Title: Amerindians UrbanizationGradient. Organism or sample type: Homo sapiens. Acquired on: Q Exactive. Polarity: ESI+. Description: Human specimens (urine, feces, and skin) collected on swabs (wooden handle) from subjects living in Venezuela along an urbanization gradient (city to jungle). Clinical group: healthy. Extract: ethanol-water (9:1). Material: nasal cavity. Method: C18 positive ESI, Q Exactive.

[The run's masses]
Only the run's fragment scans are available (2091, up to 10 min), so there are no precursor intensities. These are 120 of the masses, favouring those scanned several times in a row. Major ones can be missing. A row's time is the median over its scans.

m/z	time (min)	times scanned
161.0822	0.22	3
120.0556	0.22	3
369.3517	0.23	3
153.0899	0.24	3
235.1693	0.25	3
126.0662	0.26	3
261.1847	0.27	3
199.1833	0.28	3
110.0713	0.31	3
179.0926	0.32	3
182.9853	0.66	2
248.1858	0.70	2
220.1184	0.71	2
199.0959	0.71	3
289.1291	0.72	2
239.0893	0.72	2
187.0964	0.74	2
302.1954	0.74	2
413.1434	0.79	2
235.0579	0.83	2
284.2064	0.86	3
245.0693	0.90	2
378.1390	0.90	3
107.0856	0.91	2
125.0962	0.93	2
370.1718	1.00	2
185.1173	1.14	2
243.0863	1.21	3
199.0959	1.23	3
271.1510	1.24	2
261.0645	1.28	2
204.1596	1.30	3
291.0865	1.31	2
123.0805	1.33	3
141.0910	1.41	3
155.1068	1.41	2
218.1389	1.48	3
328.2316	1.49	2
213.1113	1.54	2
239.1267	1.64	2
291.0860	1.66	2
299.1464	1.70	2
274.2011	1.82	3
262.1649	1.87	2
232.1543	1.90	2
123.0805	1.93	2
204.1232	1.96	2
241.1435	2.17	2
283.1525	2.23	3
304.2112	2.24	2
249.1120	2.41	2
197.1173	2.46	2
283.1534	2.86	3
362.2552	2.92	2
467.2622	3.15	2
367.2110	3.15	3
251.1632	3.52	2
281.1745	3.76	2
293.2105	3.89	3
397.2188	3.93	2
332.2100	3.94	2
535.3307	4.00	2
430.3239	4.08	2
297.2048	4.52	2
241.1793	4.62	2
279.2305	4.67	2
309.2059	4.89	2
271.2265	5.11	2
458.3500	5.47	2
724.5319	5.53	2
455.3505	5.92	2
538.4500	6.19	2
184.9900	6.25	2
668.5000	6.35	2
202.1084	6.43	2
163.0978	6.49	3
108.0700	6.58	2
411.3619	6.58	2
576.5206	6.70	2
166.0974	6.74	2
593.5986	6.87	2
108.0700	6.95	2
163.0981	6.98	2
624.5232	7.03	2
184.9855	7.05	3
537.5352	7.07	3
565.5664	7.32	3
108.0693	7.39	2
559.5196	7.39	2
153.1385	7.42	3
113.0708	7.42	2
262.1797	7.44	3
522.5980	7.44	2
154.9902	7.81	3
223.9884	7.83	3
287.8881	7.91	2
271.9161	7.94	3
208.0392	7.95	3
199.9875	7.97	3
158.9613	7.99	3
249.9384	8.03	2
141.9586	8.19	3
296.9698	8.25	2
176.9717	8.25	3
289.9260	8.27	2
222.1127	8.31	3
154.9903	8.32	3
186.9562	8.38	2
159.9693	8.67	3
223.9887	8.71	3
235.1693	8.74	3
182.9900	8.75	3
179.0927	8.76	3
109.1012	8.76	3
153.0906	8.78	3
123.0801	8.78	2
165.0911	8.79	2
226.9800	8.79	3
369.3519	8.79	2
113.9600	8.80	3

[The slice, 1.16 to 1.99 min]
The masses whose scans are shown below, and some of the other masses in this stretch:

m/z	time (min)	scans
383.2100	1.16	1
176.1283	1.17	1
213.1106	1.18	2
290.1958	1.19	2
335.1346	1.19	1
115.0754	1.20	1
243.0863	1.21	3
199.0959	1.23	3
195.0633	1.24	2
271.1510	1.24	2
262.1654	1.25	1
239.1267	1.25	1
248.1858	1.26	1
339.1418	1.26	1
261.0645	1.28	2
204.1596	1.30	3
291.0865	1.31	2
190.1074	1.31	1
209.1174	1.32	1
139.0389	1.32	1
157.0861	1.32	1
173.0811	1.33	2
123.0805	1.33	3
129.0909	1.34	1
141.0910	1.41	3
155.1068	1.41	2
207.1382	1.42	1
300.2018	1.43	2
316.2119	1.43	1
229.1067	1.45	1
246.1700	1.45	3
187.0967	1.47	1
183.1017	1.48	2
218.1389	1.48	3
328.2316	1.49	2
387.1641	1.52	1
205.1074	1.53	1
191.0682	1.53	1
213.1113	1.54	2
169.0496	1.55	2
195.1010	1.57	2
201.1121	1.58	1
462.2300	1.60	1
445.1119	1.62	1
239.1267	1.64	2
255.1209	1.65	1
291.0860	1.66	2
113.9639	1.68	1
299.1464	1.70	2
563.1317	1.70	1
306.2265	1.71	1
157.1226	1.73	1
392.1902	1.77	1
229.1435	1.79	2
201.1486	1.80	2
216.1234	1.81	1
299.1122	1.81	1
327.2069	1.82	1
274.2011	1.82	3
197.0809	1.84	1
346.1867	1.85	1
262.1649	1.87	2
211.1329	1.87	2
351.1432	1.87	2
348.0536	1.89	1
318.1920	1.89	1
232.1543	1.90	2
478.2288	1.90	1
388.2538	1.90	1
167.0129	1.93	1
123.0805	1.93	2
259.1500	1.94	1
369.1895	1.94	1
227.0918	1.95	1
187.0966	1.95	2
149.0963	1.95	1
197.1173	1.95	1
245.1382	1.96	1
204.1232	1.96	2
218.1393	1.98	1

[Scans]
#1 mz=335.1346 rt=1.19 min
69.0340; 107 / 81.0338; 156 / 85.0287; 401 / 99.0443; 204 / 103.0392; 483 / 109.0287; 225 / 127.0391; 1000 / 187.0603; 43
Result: Ion C14H23O9+, likely [M+H]+ of C14H22O9; structure open.
Peak formulas, by exact mass:
187.0603: C8H11O5+ (loss of C6H12O4)
127.0391: C6H7O3+
109.0287: C6H5O2+
103.0392: C4H7O3+
99.0443: C5H7O2+
85.0287: C4H5O2+
81.0338: C5H5O+
69.0340: C4H5O+

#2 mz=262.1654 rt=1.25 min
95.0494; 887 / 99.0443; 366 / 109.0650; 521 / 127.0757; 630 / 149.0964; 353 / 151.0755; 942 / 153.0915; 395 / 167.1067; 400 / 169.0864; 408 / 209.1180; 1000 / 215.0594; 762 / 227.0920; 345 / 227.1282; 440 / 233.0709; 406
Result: Composition C12H24NO5+; not identified further.
Peak formulas, by exact mass:
227.1282: C12H19O4+ (loss of H2O + NH3)
209.1180: C12H17O3+ (loss of 2 H2O + NH3)
169.0864: C9H13O3+
167.1067: C10H15O2+
153.0915: C9H13O2+
151.0755: C9H11O2+
149.0964: C10H13O+
127.0757: C7H11O2+ (loss of C5H13NO3)
109.0650: C7H9O+
99.0443: C5H7O2+ (loss of C7H17NO3)
95.0494: C6H7O+

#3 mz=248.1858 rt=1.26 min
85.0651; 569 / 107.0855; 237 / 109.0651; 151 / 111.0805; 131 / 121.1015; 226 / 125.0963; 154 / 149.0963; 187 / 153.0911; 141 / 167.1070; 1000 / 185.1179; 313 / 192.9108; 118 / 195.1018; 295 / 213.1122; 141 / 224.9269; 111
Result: Ion C12H26NO4+, likely [M+NH4]+ of C12H22O4; structure open.
Peak formulas, by exact mass:
185.1179: C10H17O3+
167.1070: C10H15O2+
153.0911: C9H13O2+
149.0963: C10H13O+
111.0805: C7H11O+
109.0651: C7H9O+
107.0855: C8H11+
85.0651: C5H9O+ (loss of C7H17NO3)

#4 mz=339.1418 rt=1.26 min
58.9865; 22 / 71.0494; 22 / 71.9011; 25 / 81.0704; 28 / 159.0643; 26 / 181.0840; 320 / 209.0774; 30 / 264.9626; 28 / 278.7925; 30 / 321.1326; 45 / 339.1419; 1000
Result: Composition C15H24NaO7+; not identified further. This ion alone may not settle the call.
Peak formulas, by exact mass:
339.1419: precursor
321.1326: C15H22NaO6+ (loss of H2O)
181.0840: C8H14NaO3+ (loss of C7H10O4)
81.0704: C6H9+
71.0494: C4H7O+

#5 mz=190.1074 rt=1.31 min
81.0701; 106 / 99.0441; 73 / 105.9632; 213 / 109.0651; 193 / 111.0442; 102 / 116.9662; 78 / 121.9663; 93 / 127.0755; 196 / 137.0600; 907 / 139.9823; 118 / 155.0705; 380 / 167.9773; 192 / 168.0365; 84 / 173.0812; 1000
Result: Composition C8H16NO4+; not identified further.
Peak formulas, by exact mass:
173.0812: C8H13O4+ (loss of NH3)
155.0705: C8H11O3+ (loss of H2O + NH3)
137.0600: C8H9O2+ (loss of 2 H2O + NH3)
127.0755: C7H11O2+ (loss of CH5NO2)
111.0442: C6H7O2+
109.0651: C7H9O+
99.0441: C5H7O2+ (loss of C3H9NO2)
81.0701: C6H9+ (loss of C2H7NO4)

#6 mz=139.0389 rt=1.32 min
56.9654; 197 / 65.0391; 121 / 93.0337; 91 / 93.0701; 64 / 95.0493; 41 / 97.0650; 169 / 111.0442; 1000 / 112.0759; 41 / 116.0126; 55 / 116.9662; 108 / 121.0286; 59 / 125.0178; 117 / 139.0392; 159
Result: Ion C7H7O3+, likely [M+H]+ of C7H6O3; structure open.
Peak formulas, by exact mass:
139.0392: precursor
121.0286: C7H5O2+ (loss of H2O)
111.0442: C6H7O2+ (loss of CO)
95.0493: C6H7O+ (loss of CO2)
93.0337: C6H5O+ (loss of CH2O2)
65.0391: C5H5+ (loss of C2H2O3)
Chance of each structure for C7H6O3 [M+H]+:
3,4-Dihydroxybenzaldehyde, O=Cc1ccc(O)c(O)c1: 18%
3,5-Dihydroxybenzaldehyde, O=Cc1cc(O)cc(O)c1: 7%
2,3-Dihydroxybenzaldehyde, O=Cc1cccc(O)c1O: 5%
2,5-Dihydroxybenzaldehyde, O=Cc1cc(O)ccc1O: 3%
other: 67%

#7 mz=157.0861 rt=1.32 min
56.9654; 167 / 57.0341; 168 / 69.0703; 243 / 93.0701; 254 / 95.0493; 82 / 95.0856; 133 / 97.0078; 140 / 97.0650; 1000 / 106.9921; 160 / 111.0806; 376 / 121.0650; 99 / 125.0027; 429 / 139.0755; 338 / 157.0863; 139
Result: Composition C8H13O3+; not identified further.
Peak formulas, by exact mass:
157.0863: precursor
139.0755: C8H11O2+ (loss of H2O)
121.0650: C8H9O+ (loss of 2 H2O)
111.0806: C7H11O+ (loss of CH2O2)
97.0650: C6H9O+ (loss of C2H4O2)
95.0856: C7H11+ (loss of CH2O3)
95.0493: C6H7O+ (loss of C2H6O2)
93.0701: C7H9+ (loss of CH2O2 + H2O)
69.0703: C5H9+ (loss of C3H4O3)
57.0341: C3H5O+ (loss of C5H8O2)

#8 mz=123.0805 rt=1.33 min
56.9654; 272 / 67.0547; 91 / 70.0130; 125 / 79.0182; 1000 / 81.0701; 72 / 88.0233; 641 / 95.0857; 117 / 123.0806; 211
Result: Ion C8H11O+, likely [M+H]+ of C8H10O; structure open.
Peak formulas, by exact mass:
95.0857: C7H11+ (loss of CO)
81.0701: C6H9+ (loss of C2H2O)
79.0182: C5H3O+ (loss of C3H8)
67.0547: C5H7+ (loss of C3H4O)

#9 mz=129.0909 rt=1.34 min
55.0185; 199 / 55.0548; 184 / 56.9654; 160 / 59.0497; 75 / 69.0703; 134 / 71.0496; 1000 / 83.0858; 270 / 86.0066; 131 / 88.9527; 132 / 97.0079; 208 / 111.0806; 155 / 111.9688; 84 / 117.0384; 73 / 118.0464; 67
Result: Ion C7H13O2+, likely [M+H]+ of C7H12O2; structure open.
Peak formulas, by exact mass:
111.0806: C7H11O+ (loss of H2O)
83.0858: C6H11+ (loss of CH2O2)
71.0496: C4H7O+ (loss of C3H6O)
69.0703: C5H9+ (loss of C2H4O2)
59.0497: C3H7O+ (loss of C4H6O)
55.0548: C4H7+ (loss of C3H6O2)
55.0185: C3H3O+ (loss of C4H10O)

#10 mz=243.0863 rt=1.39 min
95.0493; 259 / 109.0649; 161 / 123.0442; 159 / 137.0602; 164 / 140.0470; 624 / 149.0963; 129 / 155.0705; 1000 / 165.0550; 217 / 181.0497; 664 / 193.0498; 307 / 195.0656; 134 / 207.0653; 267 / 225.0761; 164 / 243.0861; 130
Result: Ion C11H15O6+, likely [M+H]+ of C11H14O6; structure open. Likely class: Organooxygen compounds.
Peak formulas, by exact mass:
243.0861: precursor
225.0761: C11H13O5+ (loss of H2O)
207.0653: C11H11O4+ (loss of 2 H2O)
195.0656: C10H11O4+ (loss of CH4O2)
193.0498: C10H9O4+
181.0497: C9H9O4+ (loss of C2H6O2)
165.0550: C9H9O3+ (loss of C2H6O3)
155.0705: C8H11O3+ (loss of C3H4O3)
140.0470: C7H8O3+•
137.0602: C8H9O2+ (loss of C3H6O4)
123.0442: C7H7O2+ (loss of C4H8O4)
109.0649: C7H9O+ (loss of C4H6O5)
95.0493: C6H7O+ (loss of C5H8O5)
Chance of each structure for C11H14O6 [M+H]+:
2,3-dihydroxy-1-(4-hydroxy-3,5-dimethoxyphenyl)propan-1-one, COc1cc(C(=O)C(O)CO)cc(OC)c1O: 48%
methyl 2-hydroxy-2-(4-hydroxy-3,5-dimethoxyphenyl)acetate, COC(=O)C(O)c1cc(OC)c(O)c(OC)c1: 4%
other: 48%

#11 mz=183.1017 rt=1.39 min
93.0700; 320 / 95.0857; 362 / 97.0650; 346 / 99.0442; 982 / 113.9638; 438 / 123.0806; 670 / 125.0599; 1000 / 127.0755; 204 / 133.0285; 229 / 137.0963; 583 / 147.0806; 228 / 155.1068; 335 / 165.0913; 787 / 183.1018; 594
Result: Composition C10H15O3+; not identified further.
Peak formulas, by exact mass:
183.1018: precursor
165.0913: C10H13O2+ (loss of H2O)
155.1068: C9H15O2+ (loss of CO)
147.0806: C10H11O+ (loss of 2 H2O)
137.0963: C9H13O+ (loss of CH2O2)
127.0755: C7H11O2+ (loss of C3H4O)
125.0599: C7H9O2+ (loss of C3H6O)
99.0442: C5H7O2+ (loss of C5H8O)
97.0650: C6H9O+ (loss of C4H6O2)
95.0857: C7H11+ (loss of C3H4O3)
93.0700: C7H9+ (loss of C3H6O3)

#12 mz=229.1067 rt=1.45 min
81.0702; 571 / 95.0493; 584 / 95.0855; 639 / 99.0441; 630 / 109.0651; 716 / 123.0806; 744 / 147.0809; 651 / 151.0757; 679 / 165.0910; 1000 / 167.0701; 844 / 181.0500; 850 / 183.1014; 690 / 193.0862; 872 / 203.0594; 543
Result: Ion C11H17O5+, likely [M+H]+ of C11H16O5; structure open.
Peak formulas, by exact mass:
193.0862: C11H13O3+ (loss of 2 H2O)
183.1014: C10H15O3+ (loss of CH2O2)
181.0500: C9H9O4+
167.0701: C9H11O3+ (loss of C2H6O2)
165.0910: C10H13O2+ (loss of CH2O2 + H2O)
151.0757: C9H11O2+ (loss of C2H6O3)
147.0809: C10H11O+
109.0651: C7H9O+ (loss of C4H8O4)
99.0441: C5H7O2+ (loss of C6H10O3)
95.0855: C7H11+ (loss of C4H6O5)
95.0493: C6H7O+ (loss of C5H10O4)
81.0702: C6H9+ (loss of C5H8O5)

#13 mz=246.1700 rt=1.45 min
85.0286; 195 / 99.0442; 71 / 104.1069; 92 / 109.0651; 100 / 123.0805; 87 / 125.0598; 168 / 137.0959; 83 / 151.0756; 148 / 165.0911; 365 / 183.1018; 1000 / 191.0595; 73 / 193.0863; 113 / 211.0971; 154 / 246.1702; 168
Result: Tentative composition C12H24NO4+.
Peak formulas, by exact mass:
246.1702: precursor
183.1018: C10H15O3+
165.0911: C10H13O2+
151.0756: C9H11O2+
137.0959: C9H13O+
125.0598: C7H9O2+
109.0651: C7H9O+
99.0442: C5H7O2+ (loss of C7H17NO2)
85.0286: C4H5O2+ (loss of C8H19NO2)

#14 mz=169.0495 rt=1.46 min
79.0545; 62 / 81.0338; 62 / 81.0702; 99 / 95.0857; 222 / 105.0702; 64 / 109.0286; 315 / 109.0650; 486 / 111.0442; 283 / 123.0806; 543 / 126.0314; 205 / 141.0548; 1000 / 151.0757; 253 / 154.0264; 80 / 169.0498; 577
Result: Ion C8H9O4+, likely [M+H]+ of C8H8O4; structure open.
Peak formulas, by exact mass:
169.0498: precursor
141.0548: C7H9O3+ (loss of CO)
126.0314: C6H6O3+•
111.0442: C6H7O2+ (loss of C2H2O2)
109.0286: C6H5O2+ (loss of C2H4O2)
81.0702: C6H9+ (loss of C2O4)
81.0338: C5H5O+ (loss of C3H4O3)
79.0545: C6H7+ (loss of C2H2O4)
Chance of each structure for C8H8O4 [M+H]+:
2,6-Dimethoxyquinone, COC1=CC(=O)C=C(OC)C1=O: 18%
2,5-Dimethoxy-1,4-benzoquinone, COC1=CC(=O)C(OC)=CC1=O: 14%
4,5-dimethoxycyclohexa-3,5-diene-1,2-dione, COC1=CC(=O)C(=O)C=C1OC: 5%
3,5-dimethoxycyclohexa-3,5-diene-1,2-dione, COC1=CC(=O)C(=O)C(OC)=C1: 4%
other: 59%

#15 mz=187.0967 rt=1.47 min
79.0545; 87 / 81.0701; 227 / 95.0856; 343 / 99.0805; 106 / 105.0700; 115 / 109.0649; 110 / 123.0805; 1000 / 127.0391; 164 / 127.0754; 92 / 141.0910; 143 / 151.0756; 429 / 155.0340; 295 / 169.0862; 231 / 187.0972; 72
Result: Composition C9H15O4+; not identified further.
Peak formulas, by exact mass:
187.0972: precursor
169.0862: C9H13O3+ (loss of H2O)
151.0756: C9H11O2+ (loss of 2 H2O)
141.0910: C8H13O2+ (loss of CH2O2)
127.0754: C7H11O2+ (loss of C2H4O2)
127.0391: C6H7O3+ (loss of C3H8O)
109.0649: C7H9O+ (loss of C2H6O3)
105.0700: C8H9+
99.0805: C6H11O+ (loss of C3H4O3)
95.0856: C7H11+ (loss of C2H4O4)
81.0701: C6H9+ (loss of C3H6O4)
79.0545: C6H7+ (loss of C3H8O4)

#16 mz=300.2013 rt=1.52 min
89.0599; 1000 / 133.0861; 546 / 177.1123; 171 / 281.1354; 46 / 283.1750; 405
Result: Best structure, with high confidence: Hexaethylene glycol, OCCOCCOCCOCCOCCOCCO (C12H26O7, [M+NH4]+). Likely class: Organooxygen compounds.
Peak formulas, by exact mass:
283.1750: C12H27O7+ (loss of NH3)
89.0599: C4H9O2+ (*CCOCCO)
Chance of each structure for C12H26O7 [M+NH4]+:
Hexaethylene glycol, OCCOCCOCCOCCOCCOCCO: 94%
other: 6%

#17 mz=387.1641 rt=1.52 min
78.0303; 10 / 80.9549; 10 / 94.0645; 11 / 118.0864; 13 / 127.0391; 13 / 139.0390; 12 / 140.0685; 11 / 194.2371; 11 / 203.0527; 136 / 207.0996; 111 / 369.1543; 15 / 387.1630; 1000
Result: Ion C16H28NaO9+, likely [M+Na]+ of C16H28O9; structure open.
Peak formulas, by exact mass:
387.1630: precursor
207.0996: C10H16NaO3+ (loss of C6H12O6)
203.0527: C6H12NaO6+ (loss of C10H16O3)
139.0390: C7H7O3+
127.0391: C6H7O3+

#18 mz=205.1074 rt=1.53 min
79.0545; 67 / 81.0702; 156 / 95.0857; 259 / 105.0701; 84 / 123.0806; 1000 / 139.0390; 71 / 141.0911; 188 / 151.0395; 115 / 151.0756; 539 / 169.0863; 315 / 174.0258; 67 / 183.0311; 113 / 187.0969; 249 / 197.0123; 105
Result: Ion C9H17O5+, likely [M+H]+ of C9H16O5; structure open.
Peak formulas, by exact mass:
187.0969: C9H15O4+ (loss of H2O)
169.0863: C9H13O3+ (loss of 2 H2O)
151.0756: C9H11O2+ (loss of 3 H2O)
141.0911: C8H13O2+ (loss of CH2O2 + H2O)
139.0390: C7H7O3+
105.0701: C8H9+
95.0857: C7H11+ (loss of C2H6O5)
81.0702: C6H9+ (loss of C3H8O5)
79.0545: C6H7+

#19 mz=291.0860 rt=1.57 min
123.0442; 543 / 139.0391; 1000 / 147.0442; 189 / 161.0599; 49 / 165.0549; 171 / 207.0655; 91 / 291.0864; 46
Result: Putatively epicatechin (C15H14O6, [M+H]+): Oc1cc(O)c2c(c1)OC(c1ccc(O)c(O)c1)C(O)C2 The isomer 3`,4,4`,5,7-Pentahydroxyflavan (Oc1cc(O)c2c(c1)OC(c1ccc(O)c(O)c1)CC2O) fits about as well. Class: Phenylpropanoids and polyketides / Flavonoids.
Peak formulas, by exact mass:
291.0864: precursor
207.0655: C11H11O4+ (loss of C4H4O2)
165.0549: C9H9O3+ (loss of C6H6O3)
161.0599: C10H9O2+ (loss of C5H6O4)
147.0442: C9H7O2+ (loss of C6H8O4)
139.0391: C7H7O3+ (loss of C8H8O3)
123.0442: C7H7O2+ (loss of C8H8O4)

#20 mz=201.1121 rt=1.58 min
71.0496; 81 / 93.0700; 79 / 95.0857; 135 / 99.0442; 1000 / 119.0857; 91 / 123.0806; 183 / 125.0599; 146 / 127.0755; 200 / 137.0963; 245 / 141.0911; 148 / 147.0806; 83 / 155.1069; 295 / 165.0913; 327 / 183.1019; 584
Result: Composition C10H17O4+; not identified further. May be an in-source fragment.
Peak formulas, by exact mass:
183.1019: C10H15O3+ (loss of H2O)
165.0913: C10H13O2+ (loss of 2 H2O)
155.1069: C9H15O2+ (loss of CH2O2)
147.0806: C10H11O+ (loss of 3 H2O)
141.0911: C8H13O2+ (loss of C2H4O2)
137.0963: C9H13O+ (loss of CH2O2 + H2O)
127.0755: C7H11O2+ (loss of C3H6O2)
125.0599: C7H9O2+ (loss of C3H8O2)
119.0857: C9H11+
99.0442: C5H7O2+ (loss of C5H10O2)
95.0857: C7H11+ (loss of C3H6O4)
93.0700: C7H9+ (loss of C3H8O4)
71.0496: C4H7O+ (loss of C6H10O3)

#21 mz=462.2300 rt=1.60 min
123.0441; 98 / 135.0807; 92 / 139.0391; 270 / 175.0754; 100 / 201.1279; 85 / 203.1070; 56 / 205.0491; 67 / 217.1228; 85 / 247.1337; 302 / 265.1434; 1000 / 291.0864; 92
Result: Ion C21H36NO10+, likely [M+NH4]+ of C21H32O10; structure open. Likely class: Prenol lipids.
Peak formulas, by exact mass:
265.1434: C15H21O4+ (loss of C6H15NO6)
247.1337: C15H19O3+
217.1228: C14H17O2+
205.0491: C11H9O4+
203.1070: C13H15O2+
201.1279: C14H17O+
175.0754: C11H11O2+
139.0391: C7H7O3+
135.0807: C9H11O+
123.0441: C7H7O2+
Chance of each structure for C21H32O10 [M+NH4]+:
dihydrophaseic acid 4-O-glucoside, CC(C=CC1(O)C2(C)COC1(C)CC(OC1OC(CO)C(O)C(O)C1O)C2)=CC(=O)O: 26%
CC1C2(OC3OC(CO)C(O)C(O)C3O)CC34CC(=O)OC3(CC(O)C4C)C1(C)CO2: 5%
other: 69%

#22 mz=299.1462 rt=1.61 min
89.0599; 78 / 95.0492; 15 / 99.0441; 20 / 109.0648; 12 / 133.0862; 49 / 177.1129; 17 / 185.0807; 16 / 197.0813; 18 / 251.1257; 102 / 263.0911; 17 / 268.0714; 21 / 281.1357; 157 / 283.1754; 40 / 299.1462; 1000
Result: Ion C13H24NaO6+, likely [M+Na]+ of C13H24O6; structure open.
Peak formulas, by exact mass:
299.1462: precursor
281.1357: C13H22NaO5+ (loss of H2O)
251.1257: C12H20NaO4+ (loss of CH4O2)
197.0813: C10H13O4+
185.0807: C9H13O4+
177.1129: C8H17O4+ (loss of C5H7NaO2)
109.0648: C7H9O+
99.0441: C5H7O2+
95.0492: C6H7O+
89.0599: C4H9O2+

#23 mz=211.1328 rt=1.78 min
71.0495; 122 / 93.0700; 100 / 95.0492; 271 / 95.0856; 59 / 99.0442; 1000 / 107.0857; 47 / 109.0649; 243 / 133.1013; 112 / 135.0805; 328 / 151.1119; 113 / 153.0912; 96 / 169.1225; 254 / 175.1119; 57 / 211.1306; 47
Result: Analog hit: 4-[(1S,2R,4S)-1,2,4-trihydroxy-2,6,6-trimethylcyclohexyl]but-3-en-2-one | CC(=O)C=CC1(O)C(C)(C)CC(O)CC1(C)O | [M+H-H2O]+ | delta -14.0157 | -CH2. Ion formula C12H19O3+. The formula is firmer than the structure.
Peak formulas, by exact mass:
211.1306: precursor
169.1225: C10H17O2+ (loss of C2H2O)
153.0912: C9H13O2+ (loss of C3H6O)
151.1119: C10H15O+ (loss of C2H4O2)
135.0805: C9H11O+ (loss of C3H8O2)
109.0649: C7H9O+ (loss of C5H10O2)
107.0857: C8H11+ (loss of C4H8O3)
99.0442: C5H7O2+ (loss of C7H12O)
95.0856: C7H11+ (loss of C5H8O3)
95.0492: C6H7O+ (loss of C6H12O2)
93.0700: C7H9+ (loss of C5H10O3)
71.0495: C4H7O+ (loss of C8H12O2)

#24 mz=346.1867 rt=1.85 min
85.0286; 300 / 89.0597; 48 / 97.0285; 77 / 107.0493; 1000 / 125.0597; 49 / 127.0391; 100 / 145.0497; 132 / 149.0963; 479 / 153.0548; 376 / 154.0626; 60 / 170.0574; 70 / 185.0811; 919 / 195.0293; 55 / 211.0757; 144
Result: Tentative: 2-[4-(3-hydroxybutyl)phenoxy]-6-(hydroxymethyl)oxane-3,4,5-triol (C16H24O7, [M+NH4]+), CC(O)CCc1ccc(OC2OC(CO)C(O)C(O)C2O)cc1, or a close isomer. Belongs to Organic oxygen compounds / Organooxygen compounds.
Peak formulas, by exact mass:
149.0963: C10H13O+ (loss of C6H15NO6)
145.0497: C6H9O4+
127.0391: C6H7O3+
107.0493: C7H7O+
97.0285: C5H5O2+
85.0286: C4H5O2+

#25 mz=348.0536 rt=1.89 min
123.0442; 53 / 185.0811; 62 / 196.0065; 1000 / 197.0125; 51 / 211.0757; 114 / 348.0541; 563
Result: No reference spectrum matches. Tentative formulas, best first: C16H14NO6S+, score 0.86. The first would be C16H13NO6S as [M+H]+. If C16H14NO6S+: fragment formulas: 211.0757 C14H11O2+, 196.0065 C8H6NO3S+, 123.0442 C7H7O2+.

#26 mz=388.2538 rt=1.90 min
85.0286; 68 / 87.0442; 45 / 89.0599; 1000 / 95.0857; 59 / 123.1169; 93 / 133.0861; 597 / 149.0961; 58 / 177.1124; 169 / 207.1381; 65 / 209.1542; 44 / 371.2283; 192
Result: Likely Octaethylene glycol, OCCOCCOCCOCCOCCOCCOCCOCCO (C16H34O9, [M+NH4]+). Likely class: Organooxygen compounds.
Peak formulas, by exact mass:
371.2283: C16H35O9+ (loss of NH3)
209.1542: C13H21O2+
207.1381: C13H19O2+
177.1124: C8H17O4+ (*CCOCCOCCOCCO)
149.0961: C10H13O+
123.1169: C9H15+
95.0857: C7H11+
89.0599: C4H9O2+ (*CCOCCO)
87.0442: C4H7O2+
85.0286: C4H5O2+
Chance of each structure for C16H34O9 [M+NH4]+:
Octaethylene glycol, OCCOCCOCCOCCOCCOCCOCCOCCO: 73%
other: 27%

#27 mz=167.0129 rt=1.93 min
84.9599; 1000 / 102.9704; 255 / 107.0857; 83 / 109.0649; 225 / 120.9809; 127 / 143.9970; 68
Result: Reads as calcium adduct ion (CaC5H7N2O2+).

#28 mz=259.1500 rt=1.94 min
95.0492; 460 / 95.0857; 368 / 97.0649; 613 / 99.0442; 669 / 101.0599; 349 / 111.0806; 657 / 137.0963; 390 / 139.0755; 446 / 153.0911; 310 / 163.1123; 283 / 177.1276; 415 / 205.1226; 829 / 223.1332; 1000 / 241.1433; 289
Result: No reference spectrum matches. No confident formula. Fragments with one fitting formula: 95.0857 C7H11+.

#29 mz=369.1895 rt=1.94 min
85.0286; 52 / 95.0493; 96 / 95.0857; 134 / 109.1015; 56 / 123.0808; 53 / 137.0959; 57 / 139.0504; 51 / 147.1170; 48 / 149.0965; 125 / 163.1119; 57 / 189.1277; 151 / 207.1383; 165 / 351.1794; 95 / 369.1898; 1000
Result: Tentative composition C19H29O7+. A better scan would help confirm this.
Peak formulas, by exact mass:
369.1898: precursor
351.1794: C19H27O6+ (loss of H2O)
207.1383: C13H19O2+ (loss of C6H10O5)
189.1277: C13H17O+ (loss of C6H12O6)
163.1119: C11H15O+
149.0965: C10H13O+
147.1170: C11H15+
137.0959: C9H13O+
109.1015: C8H13+
95.0857: C7H11+
95.0493: C6H7O+
85.0286: C4H5O2+

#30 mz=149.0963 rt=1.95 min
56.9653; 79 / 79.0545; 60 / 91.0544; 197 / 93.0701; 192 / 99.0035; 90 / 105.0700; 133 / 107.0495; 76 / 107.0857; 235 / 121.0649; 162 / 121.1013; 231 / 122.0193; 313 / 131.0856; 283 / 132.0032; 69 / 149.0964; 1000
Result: Composition C10H13O+; not identified further.
Peak formulas, by exact mass:
149.0964: precursor
131.0856: C10H11+ (loss of H2O)
121.0649: C8H9O+ (loss of C2H4)
107.0857: C8H11+ (loss of C2H2O)
107.0495: C7H7O+ (loss of C3H6)
105.0700: C8H9+ (loss of C2H4O)
93.0701: C7H9+ (loss of C3H4O)
91.0544: C7H7+ (loss of C3H6O)
79.0545: C6H7+ (loss of C4H6O)

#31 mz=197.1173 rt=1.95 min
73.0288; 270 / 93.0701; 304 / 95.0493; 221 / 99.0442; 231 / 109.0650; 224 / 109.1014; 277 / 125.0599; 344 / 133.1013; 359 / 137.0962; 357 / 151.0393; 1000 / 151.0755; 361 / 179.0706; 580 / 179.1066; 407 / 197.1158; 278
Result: Composition C11H17O3+; not identified further.
Peak formulas, by exact mass:
197.1158: precursor
179.1066: C11H15O2+ (loss of H2O)
151.0755: C9H11O2+ (loss of C2H6O)
137.0962: C9H13O+ (loss of C2H4O2)
125.0599: C7H9O2+ (loss of C4H8O)
109.1014: C8H13+ (loss of C3H4O3)
109.0650: C7H9O+ (loss of C4H8O2)
99.0442: C5H7O2+ (loss of C6H10O)
95.0493: C6H7O+ (loss of C5H10O2)
93.0701: C7H9+ (loss of C4H8O3)
73.0288: C3H5O2+ (loss of C8H12O)

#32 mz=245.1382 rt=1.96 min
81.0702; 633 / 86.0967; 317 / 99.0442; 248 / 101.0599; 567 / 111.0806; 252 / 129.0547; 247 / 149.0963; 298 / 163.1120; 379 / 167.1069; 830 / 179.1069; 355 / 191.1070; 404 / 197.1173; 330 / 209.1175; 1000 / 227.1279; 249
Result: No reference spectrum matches. No confident formula. Precursor loses H2O to 227.1279, 2 H2O to 209.1175, 3 H2O to 191.1070. Fragments with one fitting formula: 129.0547 C6H9O3+, 111.0806 C7H11O+, 101.0599 C5H9O2+, 99.0442 C5H7O2+, 86.0967 C5H12N+, 81.0702 C6H9+. Often a marker: 86.0967 (leucine or isoleucine immonium); isomers are possible.

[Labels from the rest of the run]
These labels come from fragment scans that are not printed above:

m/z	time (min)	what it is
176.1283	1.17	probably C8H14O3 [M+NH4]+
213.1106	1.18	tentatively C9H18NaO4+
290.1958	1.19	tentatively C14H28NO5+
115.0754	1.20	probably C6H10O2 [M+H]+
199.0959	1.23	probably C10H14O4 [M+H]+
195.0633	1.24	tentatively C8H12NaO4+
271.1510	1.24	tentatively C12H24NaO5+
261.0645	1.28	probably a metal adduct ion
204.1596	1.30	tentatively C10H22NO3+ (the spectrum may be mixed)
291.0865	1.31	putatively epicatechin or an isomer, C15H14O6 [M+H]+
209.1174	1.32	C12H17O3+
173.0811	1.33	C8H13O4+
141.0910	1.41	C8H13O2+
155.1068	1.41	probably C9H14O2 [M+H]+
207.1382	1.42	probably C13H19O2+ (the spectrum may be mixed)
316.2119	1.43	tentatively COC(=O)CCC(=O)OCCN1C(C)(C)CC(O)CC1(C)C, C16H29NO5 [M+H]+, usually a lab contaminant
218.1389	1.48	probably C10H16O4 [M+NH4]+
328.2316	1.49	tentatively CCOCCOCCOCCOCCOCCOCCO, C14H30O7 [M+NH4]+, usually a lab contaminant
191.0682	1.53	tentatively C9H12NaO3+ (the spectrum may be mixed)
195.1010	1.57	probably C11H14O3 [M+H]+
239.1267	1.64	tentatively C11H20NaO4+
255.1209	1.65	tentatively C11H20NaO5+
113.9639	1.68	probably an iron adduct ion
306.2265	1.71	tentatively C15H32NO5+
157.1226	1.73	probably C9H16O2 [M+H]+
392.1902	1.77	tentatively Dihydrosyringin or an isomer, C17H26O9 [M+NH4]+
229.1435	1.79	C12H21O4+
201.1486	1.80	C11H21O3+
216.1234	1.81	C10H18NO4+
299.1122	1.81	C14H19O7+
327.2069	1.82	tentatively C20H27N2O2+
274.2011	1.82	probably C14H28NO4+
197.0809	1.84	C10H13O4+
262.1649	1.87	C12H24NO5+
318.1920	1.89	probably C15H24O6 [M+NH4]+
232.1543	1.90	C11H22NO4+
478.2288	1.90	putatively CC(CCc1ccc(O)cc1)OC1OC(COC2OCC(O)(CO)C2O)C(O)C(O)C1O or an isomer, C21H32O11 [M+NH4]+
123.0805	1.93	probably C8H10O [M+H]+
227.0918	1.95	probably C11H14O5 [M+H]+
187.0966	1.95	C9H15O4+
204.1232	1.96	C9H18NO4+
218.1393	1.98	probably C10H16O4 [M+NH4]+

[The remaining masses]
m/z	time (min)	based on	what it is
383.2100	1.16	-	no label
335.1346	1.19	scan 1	probably C14H22O9 [M+H]+
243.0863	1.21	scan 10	probably C11H14O6 [M+H]+
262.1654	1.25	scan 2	C12H24NO5+
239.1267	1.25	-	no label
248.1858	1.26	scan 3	probably C12H22O4 [M+NH4]+
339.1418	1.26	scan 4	probably C15H24NaO7+
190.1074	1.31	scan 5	C8H16NO4+
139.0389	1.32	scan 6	probably C7H6O3 [M+H]+
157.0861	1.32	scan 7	C8H13O3+
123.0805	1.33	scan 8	probably C8H10O [M+H]+
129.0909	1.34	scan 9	probably C7H12O2 [M+H]+
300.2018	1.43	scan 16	Hexaethylene glycol, C12H26O7 [M+NH4]+, usually a lab contaminant
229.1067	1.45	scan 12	probably C11H16O5 [M+H]+
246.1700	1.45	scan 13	tentatively C12H24NO4+
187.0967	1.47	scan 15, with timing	probably [M+H-H2O]+ of the molecule that gives 205.1074 (C9H16O5)
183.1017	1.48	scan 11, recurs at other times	C10H15O3+ (perhaps background, or a peak's tail)
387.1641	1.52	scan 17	probably C16H28O9 [M+Na]+
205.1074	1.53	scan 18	probably C9H16O5 [M+H]+
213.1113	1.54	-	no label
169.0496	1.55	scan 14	probably C8H8O4 [M+H]+
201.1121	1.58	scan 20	C10H17O4+
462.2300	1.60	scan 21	probably C21H32O10 [M+NH4]+
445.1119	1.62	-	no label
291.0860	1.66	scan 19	putatively epicatechin or an isomer, C15H14O6 [M+H]+
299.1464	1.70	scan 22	probably C13H24O6 [M+Na]+
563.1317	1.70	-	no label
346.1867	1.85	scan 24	tentatively 2-[4-(3-hydroxybutyl)phenoxy]-6-(hydroxymethyl)oxane-3,4,5-triol or an isomer, C16H24O7 [M+NH4]+
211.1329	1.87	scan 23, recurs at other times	C12H19O3+ (perhaps background, or a peak's tail)
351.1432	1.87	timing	probably [M+Na]+ of the molecule that gives 346.1867 (C16H24O7)
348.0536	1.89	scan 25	no label
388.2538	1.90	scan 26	likely Octaethylene glycol, C16H34O9 [M+NH4]+, usually a lab contaminant
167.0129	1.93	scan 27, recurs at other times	probably a calcium adduct ion (perhaps background, or a peak's tail)
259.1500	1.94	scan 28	no label
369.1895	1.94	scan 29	tentatively C19H29O7+
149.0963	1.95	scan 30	C10H13O+
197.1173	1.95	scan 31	C11H17O3+
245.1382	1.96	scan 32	no label

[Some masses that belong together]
- At 1.53 min, 2 masses probably come from one molecule, C9H16O5: 205.1074 [M+H]+ and 187.0967 [M+H-H2O]+.
- At 1.85 min, 2 masses probably come from one molecule, tentatively 2-[4-(3-hydroxybutyl)phenoxy]-6-(hydroxymethyl)oxane-3,4,5-triol or an isomer (C16H24O7): 346.1867 [M+NH4]+ and 351.1432 [M+Na]+.